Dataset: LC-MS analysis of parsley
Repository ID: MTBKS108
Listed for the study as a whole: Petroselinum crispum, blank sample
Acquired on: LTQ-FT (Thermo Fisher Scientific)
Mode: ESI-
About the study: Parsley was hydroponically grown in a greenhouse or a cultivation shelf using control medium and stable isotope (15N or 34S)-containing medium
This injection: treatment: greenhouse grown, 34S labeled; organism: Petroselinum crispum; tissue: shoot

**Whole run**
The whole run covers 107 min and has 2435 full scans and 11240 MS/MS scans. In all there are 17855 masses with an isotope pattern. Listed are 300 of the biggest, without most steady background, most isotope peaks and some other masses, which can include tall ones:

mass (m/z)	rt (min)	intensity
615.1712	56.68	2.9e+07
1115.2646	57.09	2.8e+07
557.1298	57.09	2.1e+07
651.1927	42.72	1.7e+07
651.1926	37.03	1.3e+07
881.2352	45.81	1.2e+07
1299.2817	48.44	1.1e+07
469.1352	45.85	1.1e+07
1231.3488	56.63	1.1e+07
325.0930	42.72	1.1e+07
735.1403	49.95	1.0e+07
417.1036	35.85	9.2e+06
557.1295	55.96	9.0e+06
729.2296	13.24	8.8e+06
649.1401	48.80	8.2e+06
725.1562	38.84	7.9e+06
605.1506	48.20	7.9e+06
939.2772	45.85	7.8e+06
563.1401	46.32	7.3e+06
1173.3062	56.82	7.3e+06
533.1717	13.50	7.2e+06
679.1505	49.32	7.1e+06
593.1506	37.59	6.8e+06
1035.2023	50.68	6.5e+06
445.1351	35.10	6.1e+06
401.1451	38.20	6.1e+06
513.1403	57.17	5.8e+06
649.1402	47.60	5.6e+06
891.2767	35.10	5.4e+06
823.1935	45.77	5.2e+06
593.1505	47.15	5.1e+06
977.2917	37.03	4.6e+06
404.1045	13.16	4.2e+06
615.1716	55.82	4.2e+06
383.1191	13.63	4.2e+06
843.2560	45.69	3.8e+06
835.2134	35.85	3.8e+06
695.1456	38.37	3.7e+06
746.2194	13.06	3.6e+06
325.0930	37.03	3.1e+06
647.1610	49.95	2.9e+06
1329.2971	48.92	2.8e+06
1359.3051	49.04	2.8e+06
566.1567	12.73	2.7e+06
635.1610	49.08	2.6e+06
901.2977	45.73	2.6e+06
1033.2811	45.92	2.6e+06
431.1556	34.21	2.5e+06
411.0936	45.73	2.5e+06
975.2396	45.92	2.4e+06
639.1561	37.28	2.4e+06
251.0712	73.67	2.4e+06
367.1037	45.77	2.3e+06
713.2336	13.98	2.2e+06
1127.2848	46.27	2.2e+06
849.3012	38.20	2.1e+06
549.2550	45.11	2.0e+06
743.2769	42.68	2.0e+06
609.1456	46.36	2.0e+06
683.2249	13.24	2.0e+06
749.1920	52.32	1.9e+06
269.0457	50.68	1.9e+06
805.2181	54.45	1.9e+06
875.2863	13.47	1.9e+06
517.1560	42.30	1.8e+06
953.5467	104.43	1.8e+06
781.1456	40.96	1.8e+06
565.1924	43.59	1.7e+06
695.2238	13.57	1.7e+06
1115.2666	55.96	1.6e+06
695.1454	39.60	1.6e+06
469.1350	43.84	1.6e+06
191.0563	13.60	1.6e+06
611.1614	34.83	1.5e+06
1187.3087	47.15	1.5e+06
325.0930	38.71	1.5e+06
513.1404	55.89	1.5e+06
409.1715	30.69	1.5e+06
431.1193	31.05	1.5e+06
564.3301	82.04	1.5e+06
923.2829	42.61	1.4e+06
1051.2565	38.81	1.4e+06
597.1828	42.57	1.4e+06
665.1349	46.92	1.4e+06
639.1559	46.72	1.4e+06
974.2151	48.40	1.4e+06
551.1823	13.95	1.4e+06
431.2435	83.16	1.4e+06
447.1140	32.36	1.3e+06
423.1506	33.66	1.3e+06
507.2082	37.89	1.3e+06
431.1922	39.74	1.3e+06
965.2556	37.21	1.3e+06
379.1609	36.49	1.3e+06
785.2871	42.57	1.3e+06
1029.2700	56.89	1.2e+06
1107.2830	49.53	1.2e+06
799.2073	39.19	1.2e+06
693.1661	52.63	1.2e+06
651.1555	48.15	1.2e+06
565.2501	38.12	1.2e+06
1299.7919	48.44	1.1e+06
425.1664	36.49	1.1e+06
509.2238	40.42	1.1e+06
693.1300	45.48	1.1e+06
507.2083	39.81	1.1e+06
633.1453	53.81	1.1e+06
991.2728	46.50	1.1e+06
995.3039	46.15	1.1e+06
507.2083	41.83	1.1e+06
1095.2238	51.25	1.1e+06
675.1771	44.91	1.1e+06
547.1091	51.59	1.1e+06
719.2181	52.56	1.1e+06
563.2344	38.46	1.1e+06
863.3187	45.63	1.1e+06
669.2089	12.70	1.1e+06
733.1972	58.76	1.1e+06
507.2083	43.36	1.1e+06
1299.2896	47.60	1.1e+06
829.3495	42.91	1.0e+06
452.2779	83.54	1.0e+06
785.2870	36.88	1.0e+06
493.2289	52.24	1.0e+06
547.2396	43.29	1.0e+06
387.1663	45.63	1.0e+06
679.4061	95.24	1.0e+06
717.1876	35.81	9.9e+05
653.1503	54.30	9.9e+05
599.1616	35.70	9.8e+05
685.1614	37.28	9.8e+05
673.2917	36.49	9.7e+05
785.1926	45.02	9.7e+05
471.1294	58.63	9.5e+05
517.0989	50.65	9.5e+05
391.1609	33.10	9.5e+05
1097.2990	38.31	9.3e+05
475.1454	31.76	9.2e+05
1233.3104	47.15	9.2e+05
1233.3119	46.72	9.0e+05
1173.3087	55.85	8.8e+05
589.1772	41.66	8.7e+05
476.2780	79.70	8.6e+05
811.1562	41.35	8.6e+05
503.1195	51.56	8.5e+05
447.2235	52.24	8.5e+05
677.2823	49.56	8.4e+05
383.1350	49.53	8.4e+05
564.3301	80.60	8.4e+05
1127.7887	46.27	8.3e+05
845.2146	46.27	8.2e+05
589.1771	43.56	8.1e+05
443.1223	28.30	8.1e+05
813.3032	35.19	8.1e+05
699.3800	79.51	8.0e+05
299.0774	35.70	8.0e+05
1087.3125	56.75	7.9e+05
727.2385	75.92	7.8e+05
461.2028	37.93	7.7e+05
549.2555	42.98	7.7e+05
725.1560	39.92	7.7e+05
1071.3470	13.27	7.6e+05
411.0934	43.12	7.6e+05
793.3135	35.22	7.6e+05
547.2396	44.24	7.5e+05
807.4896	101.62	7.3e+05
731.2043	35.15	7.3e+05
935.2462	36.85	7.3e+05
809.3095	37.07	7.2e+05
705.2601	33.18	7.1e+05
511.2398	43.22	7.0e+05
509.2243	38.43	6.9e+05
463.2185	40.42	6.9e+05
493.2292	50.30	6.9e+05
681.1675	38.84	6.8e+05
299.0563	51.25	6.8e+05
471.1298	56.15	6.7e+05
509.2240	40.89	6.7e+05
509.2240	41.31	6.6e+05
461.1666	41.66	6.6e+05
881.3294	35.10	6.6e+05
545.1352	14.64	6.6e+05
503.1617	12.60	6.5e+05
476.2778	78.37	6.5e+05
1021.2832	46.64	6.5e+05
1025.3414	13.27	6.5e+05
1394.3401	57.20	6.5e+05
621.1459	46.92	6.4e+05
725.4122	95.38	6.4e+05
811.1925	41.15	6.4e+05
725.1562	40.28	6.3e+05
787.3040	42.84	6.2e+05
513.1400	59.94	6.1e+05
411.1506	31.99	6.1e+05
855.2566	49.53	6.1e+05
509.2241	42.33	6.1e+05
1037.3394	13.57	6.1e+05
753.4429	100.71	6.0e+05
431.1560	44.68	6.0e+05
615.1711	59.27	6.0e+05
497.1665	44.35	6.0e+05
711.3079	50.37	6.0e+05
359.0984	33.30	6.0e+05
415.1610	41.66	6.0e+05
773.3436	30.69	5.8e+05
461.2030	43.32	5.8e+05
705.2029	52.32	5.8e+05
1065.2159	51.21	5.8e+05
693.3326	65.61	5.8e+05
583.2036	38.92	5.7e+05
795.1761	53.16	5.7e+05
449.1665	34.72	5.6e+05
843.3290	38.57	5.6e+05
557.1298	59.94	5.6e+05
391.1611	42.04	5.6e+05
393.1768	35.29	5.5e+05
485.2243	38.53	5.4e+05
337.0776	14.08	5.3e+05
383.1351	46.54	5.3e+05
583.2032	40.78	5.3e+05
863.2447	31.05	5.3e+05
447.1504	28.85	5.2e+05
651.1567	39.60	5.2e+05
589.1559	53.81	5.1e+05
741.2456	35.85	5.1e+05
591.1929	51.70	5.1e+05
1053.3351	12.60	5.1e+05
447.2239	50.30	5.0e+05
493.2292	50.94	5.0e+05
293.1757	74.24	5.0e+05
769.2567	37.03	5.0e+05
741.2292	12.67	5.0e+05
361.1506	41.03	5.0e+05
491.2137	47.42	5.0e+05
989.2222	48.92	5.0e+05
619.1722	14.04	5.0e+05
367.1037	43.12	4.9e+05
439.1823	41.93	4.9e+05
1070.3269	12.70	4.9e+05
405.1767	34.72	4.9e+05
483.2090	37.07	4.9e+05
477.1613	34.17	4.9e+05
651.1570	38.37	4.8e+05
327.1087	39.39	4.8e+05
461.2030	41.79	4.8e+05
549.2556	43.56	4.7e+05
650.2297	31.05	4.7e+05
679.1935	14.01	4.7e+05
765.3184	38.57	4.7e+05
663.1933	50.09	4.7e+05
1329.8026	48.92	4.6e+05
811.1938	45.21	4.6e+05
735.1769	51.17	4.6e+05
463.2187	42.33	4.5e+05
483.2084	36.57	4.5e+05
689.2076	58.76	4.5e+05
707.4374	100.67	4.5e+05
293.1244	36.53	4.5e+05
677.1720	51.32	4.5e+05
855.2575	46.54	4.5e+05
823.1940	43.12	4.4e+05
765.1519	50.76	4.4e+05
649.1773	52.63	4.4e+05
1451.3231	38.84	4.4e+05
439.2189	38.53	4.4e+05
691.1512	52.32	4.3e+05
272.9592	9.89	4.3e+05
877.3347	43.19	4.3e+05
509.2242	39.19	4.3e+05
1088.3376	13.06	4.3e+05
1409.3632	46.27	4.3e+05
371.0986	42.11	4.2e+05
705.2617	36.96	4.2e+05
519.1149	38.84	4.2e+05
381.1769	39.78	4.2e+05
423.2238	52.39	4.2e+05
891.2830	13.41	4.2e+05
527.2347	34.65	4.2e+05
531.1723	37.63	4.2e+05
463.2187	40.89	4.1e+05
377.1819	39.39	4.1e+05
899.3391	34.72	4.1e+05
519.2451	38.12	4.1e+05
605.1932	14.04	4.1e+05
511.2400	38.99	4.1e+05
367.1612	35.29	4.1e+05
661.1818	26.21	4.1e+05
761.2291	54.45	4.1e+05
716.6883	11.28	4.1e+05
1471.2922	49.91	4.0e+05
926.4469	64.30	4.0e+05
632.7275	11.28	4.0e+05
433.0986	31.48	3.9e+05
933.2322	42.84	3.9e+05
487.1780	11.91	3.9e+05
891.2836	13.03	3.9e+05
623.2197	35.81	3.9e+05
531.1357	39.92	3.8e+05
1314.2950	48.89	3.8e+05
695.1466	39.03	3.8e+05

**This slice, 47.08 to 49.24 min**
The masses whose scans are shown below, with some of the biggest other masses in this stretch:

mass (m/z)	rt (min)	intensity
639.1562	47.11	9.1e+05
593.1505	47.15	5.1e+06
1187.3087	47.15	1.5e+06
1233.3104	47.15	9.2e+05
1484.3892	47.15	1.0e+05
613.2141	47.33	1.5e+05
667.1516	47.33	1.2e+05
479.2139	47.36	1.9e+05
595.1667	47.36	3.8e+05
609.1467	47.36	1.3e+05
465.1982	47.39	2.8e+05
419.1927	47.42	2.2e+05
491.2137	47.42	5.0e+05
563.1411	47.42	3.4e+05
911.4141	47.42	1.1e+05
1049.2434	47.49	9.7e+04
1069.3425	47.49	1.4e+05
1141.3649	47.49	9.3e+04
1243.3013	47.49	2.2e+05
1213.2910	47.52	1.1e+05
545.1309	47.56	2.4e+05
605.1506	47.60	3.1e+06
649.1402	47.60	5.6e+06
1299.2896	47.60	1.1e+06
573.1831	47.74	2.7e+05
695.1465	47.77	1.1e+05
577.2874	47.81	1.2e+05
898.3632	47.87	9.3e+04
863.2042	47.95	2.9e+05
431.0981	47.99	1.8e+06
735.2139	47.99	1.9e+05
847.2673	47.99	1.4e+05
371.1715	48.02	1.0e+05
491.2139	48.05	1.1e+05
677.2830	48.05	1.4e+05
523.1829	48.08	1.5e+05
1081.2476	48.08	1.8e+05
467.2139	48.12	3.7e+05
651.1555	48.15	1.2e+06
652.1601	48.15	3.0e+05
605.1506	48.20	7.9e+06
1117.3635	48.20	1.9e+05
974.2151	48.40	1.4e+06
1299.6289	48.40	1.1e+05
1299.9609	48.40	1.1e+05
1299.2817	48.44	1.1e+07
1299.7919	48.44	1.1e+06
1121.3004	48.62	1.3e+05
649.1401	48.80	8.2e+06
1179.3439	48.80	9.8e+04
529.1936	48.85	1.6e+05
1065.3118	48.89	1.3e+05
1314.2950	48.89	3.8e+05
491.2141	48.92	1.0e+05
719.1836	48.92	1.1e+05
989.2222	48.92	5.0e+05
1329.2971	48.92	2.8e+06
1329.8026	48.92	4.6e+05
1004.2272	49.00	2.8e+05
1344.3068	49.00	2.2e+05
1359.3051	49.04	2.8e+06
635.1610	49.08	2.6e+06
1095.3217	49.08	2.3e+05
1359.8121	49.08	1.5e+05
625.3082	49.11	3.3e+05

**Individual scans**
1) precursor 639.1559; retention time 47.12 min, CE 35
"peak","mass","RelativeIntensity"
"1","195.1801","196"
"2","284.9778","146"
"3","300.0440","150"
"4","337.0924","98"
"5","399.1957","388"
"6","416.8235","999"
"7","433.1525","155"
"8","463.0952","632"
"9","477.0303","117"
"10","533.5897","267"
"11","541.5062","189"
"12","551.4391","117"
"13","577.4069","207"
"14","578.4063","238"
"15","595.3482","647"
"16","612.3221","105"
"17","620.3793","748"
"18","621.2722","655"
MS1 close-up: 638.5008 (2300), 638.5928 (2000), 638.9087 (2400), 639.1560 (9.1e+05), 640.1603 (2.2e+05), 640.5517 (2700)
Composition C28H31O17-; not identified further. Much of the strong signal is not assigned to this ion.

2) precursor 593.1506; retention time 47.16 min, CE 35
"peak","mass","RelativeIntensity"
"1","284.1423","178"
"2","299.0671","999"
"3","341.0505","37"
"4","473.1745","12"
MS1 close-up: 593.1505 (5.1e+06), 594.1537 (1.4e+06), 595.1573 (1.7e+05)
Tentative composition C27H29O15-. Much of the strong signal is not assigned to this ion.

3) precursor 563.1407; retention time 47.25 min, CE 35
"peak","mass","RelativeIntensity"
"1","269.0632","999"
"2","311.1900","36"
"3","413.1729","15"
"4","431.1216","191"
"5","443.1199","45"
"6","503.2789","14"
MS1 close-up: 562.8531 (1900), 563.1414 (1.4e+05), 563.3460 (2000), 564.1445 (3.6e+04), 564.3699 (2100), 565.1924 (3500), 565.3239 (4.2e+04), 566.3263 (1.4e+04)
Composition C26H27O14-; not identified further. This scan alone may not settle the call.

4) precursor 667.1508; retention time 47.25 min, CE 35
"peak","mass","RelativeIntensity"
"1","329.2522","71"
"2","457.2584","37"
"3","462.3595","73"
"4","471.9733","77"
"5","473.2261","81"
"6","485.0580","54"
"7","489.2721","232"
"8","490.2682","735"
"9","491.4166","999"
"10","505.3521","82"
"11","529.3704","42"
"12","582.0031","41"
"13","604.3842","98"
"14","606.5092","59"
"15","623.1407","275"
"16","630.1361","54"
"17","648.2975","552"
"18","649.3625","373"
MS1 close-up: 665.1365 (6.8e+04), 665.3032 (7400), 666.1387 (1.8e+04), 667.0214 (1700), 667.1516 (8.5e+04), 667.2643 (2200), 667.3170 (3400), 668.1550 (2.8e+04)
Tentative composition C29H31O18-. Much of the strong signal is not assigned to this ion.

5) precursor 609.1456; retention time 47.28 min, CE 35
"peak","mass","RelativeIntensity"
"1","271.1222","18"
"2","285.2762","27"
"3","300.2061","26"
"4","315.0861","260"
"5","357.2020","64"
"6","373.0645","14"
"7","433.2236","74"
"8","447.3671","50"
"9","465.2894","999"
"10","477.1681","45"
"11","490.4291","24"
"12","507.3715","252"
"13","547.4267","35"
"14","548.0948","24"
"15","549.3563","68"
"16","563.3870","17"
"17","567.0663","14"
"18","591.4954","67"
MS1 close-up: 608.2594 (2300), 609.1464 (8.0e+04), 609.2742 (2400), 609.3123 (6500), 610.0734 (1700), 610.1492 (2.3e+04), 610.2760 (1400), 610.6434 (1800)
Tentative composition C27H29O16-. Much of the strong signal is not assigned to this ion.

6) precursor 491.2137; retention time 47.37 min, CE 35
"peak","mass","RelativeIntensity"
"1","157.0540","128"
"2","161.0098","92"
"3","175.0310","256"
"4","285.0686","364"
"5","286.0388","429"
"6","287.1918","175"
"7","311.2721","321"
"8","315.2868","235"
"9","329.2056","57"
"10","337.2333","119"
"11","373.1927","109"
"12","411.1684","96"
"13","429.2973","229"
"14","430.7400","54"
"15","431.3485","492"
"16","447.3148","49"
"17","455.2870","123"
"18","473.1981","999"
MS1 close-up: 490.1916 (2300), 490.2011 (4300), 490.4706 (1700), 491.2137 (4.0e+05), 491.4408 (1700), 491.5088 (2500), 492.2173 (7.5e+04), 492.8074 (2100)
Tentative composition C22H35O12-. This scan alone may not settle the call. Much of the strong signal is not assigned to this ion.

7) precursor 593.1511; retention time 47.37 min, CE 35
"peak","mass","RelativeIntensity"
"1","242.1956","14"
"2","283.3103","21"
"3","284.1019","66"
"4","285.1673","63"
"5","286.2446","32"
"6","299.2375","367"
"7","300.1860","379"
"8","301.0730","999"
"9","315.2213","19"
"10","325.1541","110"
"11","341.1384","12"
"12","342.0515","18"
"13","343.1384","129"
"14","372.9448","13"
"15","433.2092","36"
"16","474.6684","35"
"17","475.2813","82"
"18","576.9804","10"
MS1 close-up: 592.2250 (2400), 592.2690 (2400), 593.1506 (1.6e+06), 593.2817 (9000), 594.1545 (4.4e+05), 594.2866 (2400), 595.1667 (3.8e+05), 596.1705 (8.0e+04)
Composition C27H29O15-; not identified further.
Peak formulas, by exact mass: 343.1384: C16H23O8-; 301.0730: C16H13O6-

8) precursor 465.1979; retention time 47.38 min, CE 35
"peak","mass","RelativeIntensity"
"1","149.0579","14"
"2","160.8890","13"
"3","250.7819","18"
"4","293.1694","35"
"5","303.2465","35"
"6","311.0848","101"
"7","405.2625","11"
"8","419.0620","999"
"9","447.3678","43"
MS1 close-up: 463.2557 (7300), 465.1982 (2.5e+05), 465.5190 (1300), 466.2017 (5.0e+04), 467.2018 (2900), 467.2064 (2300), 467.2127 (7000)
Tentative composition C20H33O12-. This scan alone may not settle the call. Much of the strong signal is not assigned to this ion.

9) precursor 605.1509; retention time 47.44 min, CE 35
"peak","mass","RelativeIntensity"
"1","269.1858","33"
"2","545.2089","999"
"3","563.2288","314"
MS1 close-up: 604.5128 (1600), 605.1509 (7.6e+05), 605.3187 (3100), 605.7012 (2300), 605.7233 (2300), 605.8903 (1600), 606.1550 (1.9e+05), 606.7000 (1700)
Tentative composition C28H29O15-. This scan alone may not settle the call. Much of the strong signal is not assigned to this ion.

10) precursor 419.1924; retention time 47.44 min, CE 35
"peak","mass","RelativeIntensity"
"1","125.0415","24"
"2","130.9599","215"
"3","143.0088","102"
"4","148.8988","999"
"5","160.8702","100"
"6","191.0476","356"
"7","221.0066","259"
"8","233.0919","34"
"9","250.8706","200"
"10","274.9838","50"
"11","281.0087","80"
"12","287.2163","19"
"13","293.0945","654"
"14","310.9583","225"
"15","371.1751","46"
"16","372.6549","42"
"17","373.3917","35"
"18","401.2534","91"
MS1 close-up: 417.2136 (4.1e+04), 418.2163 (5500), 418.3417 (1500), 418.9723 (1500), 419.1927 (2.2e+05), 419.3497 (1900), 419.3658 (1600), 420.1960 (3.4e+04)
Tentative composition C19H31O10-. Another ion of the same compound would help confirm this. Much of the strong signal is not assigned to this ion.

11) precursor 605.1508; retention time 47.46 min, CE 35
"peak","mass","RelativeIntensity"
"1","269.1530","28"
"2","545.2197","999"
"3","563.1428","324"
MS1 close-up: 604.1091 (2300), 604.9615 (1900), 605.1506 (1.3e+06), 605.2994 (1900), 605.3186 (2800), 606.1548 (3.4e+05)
Tentative composition C28H29O15-. Much of the strong signal is not assigned to this ion.

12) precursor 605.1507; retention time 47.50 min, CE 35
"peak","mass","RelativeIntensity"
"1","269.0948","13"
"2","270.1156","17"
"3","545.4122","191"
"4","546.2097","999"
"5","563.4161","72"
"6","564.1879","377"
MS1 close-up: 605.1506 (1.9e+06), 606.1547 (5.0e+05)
Tentative composition C28H29O15-. Much of the strong signal is not assigned to this ion.

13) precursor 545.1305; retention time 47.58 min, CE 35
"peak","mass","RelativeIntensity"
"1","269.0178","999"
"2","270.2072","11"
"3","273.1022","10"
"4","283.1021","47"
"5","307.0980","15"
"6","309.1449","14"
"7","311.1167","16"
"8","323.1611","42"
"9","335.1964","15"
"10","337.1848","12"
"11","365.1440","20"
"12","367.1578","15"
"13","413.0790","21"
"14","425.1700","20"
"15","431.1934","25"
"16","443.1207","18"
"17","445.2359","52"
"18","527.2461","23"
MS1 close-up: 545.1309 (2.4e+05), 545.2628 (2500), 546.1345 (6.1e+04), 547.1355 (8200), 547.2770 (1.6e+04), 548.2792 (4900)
Tentative composition C26H25O13-. Another ion of the same compound would help confirm this. Much of the strong signal is not assigned to this ion.

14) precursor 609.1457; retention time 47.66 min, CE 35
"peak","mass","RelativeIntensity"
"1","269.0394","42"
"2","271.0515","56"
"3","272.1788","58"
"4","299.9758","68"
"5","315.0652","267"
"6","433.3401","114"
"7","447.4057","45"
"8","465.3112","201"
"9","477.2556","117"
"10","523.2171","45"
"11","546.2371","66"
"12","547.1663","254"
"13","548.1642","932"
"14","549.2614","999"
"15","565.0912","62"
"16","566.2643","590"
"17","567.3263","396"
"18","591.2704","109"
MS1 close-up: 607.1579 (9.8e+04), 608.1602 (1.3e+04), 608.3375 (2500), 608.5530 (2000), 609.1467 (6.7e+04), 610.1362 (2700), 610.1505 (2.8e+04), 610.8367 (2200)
Tentative composition C27H29O16-. Much of the strong signal is not assigned to this ion.

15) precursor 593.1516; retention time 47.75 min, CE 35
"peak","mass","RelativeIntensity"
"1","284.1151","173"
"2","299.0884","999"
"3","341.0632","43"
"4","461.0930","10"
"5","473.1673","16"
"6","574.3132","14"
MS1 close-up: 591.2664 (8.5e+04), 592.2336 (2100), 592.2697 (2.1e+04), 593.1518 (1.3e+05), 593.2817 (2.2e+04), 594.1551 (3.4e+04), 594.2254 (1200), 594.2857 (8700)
Tentative composition C27H29O15-. This scan alone may not settle the call.

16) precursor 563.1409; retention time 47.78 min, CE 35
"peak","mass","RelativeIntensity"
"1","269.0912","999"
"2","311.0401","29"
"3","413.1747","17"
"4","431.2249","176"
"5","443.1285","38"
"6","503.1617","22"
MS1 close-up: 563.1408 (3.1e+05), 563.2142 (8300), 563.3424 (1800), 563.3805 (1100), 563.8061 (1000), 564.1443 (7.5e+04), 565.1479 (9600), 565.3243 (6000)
Tentative composition C26H27O14-. Another ion of the same compound would help confirm this. Much of the strong signal is not assigned to this ion.

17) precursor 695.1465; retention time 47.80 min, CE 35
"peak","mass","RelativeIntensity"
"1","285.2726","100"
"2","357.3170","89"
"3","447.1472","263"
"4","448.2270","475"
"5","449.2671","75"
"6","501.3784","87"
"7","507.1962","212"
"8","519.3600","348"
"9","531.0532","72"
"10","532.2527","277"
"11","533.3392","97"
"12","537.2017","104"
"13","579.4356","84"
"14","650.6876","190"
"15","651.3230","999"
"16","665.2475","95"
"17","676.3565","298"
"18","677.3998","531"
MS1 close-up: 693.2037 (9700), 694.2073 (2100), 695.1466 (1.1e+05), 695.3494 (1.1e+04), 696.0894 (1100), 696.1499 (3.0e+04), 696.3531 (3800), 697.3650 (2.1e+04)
Tentative composition C30H31O19-. This scan alone may not settle the call. Much of the strong signal is not assigned to this ion.

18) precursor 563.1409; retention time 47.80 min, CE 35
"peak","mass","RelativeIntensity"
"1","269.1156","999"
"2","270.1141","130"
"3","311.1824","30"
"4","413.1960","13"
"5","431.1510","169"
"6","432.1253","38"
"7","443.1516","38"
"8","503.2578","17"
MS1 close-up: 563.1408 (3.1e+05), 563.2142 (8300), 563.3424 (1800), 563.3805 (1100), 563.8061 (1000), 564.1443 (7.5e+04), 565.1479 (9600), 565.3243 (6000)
Tentative composition C26H27O14-. Another ion of the same compound would help confirm this. Much of the strong signal is not assigned to this ion.

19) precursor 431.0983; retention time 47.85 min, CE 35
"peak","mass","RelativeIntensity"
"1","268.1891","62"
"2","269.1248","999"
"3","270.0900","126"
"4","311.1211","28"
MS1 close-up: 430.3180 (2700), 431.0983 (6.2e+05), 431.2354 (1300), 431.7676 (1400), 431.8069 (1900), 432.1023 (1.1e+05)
Composition C21H19O10-; not identified further. This scan alone may not settle the call. Much of the strong signal is not assigned to this ion.

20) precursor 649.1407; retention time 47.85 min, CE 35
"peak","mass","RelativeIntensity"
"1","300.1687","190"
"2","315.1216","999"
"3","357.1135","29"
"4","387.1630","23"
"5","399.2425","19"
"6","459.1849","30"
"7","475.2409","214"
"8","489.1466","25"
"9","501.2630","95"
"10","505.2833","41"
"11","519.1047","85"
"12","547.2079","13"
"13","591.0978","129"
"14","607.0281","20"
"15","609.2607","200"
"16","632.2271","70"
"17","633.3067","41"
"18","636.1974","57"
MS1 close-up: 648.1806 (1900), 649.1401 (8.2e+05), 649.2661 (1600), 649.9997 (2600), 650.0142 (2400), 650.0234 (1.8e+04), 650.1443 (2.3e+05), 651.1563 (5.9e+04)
Tentative composition C29H29O17-. Another ion of the same compound would help confirm this.

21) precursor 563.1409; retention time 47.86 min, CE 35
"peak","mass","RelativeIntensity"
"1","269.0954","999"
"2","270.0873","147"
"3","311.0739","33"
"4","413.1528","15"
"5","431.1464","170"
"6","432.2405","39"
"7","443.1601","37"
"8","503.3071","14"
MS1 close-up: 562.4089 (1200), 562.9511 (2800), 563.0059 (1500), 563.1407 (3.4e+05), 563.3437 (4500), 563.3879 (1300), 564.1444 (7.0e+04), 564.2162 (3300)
Tentative composition C26H27O14-. Another ion of the same compound would help confirm this.

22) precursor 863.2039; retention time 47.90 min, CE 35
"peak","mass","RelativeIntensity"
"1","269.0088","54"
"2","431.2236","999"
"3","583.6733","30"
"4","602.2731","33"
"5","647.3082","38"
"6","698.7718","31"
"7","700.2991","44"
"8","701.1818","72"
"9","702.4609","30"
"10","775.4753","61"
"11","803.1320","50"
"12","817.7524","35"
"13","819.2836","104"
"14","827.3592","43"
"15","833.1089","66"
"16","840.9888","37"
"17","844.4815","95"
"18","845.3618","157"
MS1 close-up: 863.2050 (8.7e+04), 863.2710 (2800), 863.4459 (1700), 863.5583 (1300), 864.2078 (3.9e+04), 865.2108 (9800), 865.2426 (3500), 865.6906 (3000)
Tentative composition C42H39O20-.
Peak formulas, by exact mass: 431.2236: C28H31O4-

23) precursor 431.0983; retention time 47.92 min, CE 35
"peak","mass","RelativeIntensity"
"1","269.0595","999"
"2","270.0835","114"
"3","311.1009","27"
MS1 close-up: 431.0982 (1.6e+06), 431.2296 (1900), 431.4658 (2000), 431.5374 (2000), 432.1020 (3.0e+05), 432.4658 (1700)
Composition C21H19O10-; not identified further. This scan alone may not settle the call.

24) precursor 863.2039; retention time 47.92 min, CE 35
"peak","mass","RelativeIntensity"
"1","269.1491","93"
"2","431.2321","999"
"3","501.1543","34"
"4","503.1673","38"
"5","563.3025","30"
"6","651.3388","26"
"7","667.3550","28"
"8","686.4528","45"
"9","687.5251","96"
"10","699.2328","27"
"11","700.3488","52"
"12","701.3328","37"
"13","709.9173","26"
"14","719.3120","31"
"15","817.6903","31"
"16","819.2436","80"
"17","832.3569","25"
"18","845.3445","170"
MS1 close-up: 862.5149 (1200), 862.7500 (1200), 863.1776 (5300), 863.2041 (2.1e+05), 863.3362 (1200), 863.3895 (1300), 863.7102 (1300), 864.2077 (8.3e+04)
Tentative composition C42H39O20-. This scan alone may not settle the call.

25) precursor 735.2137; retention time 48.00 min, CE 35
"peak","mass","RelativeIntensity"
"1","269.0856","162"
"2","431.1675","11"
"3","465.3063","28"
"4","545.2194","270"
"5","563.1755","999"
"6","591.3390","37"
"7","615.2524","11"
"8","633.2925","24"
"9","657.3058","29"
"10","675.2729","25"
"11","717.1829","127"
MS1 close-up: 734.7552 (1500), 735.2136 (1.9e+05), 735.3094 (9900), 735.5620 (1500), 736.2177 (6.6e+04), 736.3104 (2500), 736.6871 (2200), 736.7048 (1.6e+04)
Tentative composition C34H39O18-.
Peak formulas, by exact mass: 563.1755: C27H31O13-; 545.2194: C32H33O8-

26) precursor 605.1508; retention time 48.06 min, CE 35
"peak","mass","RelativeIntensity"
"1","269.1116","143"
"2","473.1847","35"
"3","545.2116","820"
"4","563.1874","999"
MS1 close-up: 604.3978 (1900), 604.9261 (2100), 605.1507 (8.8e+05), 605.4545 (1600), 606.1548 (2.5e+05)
Tentative composition C28H29O15-. This scan alone may not settle the call. Much of the strong signal is not assigned to this ion.

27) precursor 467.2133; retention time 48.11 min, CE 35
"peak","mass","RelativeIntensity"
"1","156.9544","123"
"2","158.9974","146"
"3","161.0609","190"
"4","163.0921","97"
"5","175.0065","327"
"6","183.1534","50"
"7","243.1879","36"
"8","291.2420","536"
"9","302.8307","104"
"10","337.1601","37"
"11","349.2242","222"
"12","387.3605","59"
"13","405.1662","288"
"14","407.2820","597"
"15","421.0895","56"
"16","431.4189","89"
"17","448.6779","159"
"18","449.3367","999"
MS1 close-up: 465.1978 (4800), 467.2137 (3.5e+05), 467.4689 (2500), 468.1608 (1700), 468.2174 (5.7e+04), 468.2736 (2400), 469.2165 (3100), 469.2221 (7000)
Tentative composition C20H35O12-. This scan alone may not settle the call. Much of the strong signal is not assigned to this ion.

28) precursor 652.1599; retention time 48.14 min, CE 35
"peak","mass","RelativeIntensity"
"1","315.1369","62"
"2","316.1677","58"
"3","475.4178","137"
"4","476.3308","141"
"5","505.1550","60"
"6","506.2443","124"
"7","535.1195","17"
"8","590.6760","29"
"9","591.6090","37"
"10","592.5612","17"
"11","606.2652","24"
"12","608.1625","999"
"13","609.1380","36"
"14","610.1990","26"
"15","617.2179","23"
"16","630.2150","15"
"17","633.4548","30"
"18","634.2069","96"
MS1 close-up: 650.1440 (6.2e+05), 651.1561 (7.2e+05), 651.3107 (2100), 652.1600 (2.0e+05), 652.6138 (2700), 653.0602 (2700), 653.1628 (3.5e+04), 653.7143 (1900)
Ranked ion formulas (unconfirmed): C20H35N3O19P- 0.44.

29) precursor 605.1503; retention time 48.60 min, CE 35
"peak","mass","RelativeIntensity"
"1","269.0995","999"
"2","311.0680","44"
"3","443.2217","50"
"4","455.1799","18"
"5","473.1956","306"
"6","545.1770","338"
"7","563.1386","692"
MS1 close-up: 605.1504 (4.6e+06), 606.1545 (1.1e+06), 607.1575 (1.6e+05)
Tentative composition C28H29O15-. This scan alone may not settle the call.

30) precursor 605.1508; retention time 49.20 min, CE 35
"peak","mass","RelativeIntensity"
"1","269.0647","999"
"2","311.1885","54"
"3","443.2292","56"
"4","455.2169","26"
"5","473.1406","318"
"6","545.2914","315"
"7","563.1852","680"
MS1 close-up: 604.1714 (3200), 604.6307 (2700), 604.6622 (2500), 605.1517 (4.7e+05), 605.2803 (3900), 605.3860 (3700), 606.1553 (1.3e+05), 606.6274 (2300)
Tentative composition C28H29O15-. This scan alone may not settle the call.

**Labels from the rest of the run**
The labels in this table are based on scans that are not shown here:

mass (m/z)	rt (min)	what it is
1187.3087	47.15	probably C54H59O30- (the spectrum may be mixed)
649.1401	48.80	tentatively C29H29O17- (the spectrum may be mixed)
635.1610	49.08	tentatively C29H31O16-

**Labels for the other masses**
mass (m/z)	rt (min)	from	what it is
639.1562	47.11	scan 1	probably C28H31O17- (the spectrum may be mixed)
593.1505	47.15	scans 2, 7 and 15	tentatively C27H29O15- (the spectrum may be mixed)
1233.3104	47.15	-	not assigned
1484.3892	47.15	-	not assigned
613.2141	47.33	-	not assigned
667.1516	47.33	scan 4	tentatively C29H31O18- (the spectrum may be mixed)
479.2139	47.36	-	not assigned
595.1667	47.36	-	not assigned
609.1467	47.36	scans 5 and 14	tentatively C27H29O16- (the spectrum may be mixed)
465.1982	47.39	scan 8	tentatively C20H33O12- (the spectrum may be mixed)
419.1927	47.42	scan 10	tentatively C19H31O10- (the spectrum may be mixed)
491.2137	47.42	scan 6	tentatively C22H35O12- (the spectrum may be mixed)
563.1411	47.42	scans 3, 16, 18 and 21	probably C26H27O14-
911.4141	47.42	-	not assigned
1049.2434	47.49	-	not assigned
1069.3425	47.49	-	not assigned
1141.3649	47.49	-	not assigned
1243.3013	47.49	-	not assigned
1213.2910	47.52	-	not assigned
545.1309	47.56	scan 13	tentatively C26H25O13- (the spectrum may be mixed)
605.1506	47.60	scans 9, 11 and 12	tentatively C28H29O15- (the spectrum may be mixed)
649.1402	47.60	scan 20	tentatively C29H29O17-
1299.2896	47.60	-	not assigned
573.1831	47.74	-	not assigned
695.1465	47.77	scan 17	tentatively C30H31O19- (the spectrum may be mixed)
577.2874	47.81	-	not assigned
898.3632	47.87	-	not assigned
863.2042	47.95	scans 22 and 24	tentatively C42H39O20-
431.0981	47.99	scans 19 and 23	probably C21H19O10- (the spectrum may be mixed)
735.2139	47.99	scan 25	tentatively C34H39O18-
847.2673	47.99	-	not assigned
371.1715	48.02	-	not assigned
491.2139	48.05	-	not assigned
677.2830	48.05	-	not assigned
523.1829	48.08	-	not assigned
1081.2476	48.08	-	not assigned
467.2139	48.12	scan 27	tentatively C20H35O12- (the spectrum may be mixed)
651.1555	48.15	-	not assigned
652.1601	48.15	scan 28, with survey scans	probably an isotope peak of 651.1555
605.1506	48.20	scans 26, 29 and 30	tentatively C28H29O15- (the spectrum may be mixed)
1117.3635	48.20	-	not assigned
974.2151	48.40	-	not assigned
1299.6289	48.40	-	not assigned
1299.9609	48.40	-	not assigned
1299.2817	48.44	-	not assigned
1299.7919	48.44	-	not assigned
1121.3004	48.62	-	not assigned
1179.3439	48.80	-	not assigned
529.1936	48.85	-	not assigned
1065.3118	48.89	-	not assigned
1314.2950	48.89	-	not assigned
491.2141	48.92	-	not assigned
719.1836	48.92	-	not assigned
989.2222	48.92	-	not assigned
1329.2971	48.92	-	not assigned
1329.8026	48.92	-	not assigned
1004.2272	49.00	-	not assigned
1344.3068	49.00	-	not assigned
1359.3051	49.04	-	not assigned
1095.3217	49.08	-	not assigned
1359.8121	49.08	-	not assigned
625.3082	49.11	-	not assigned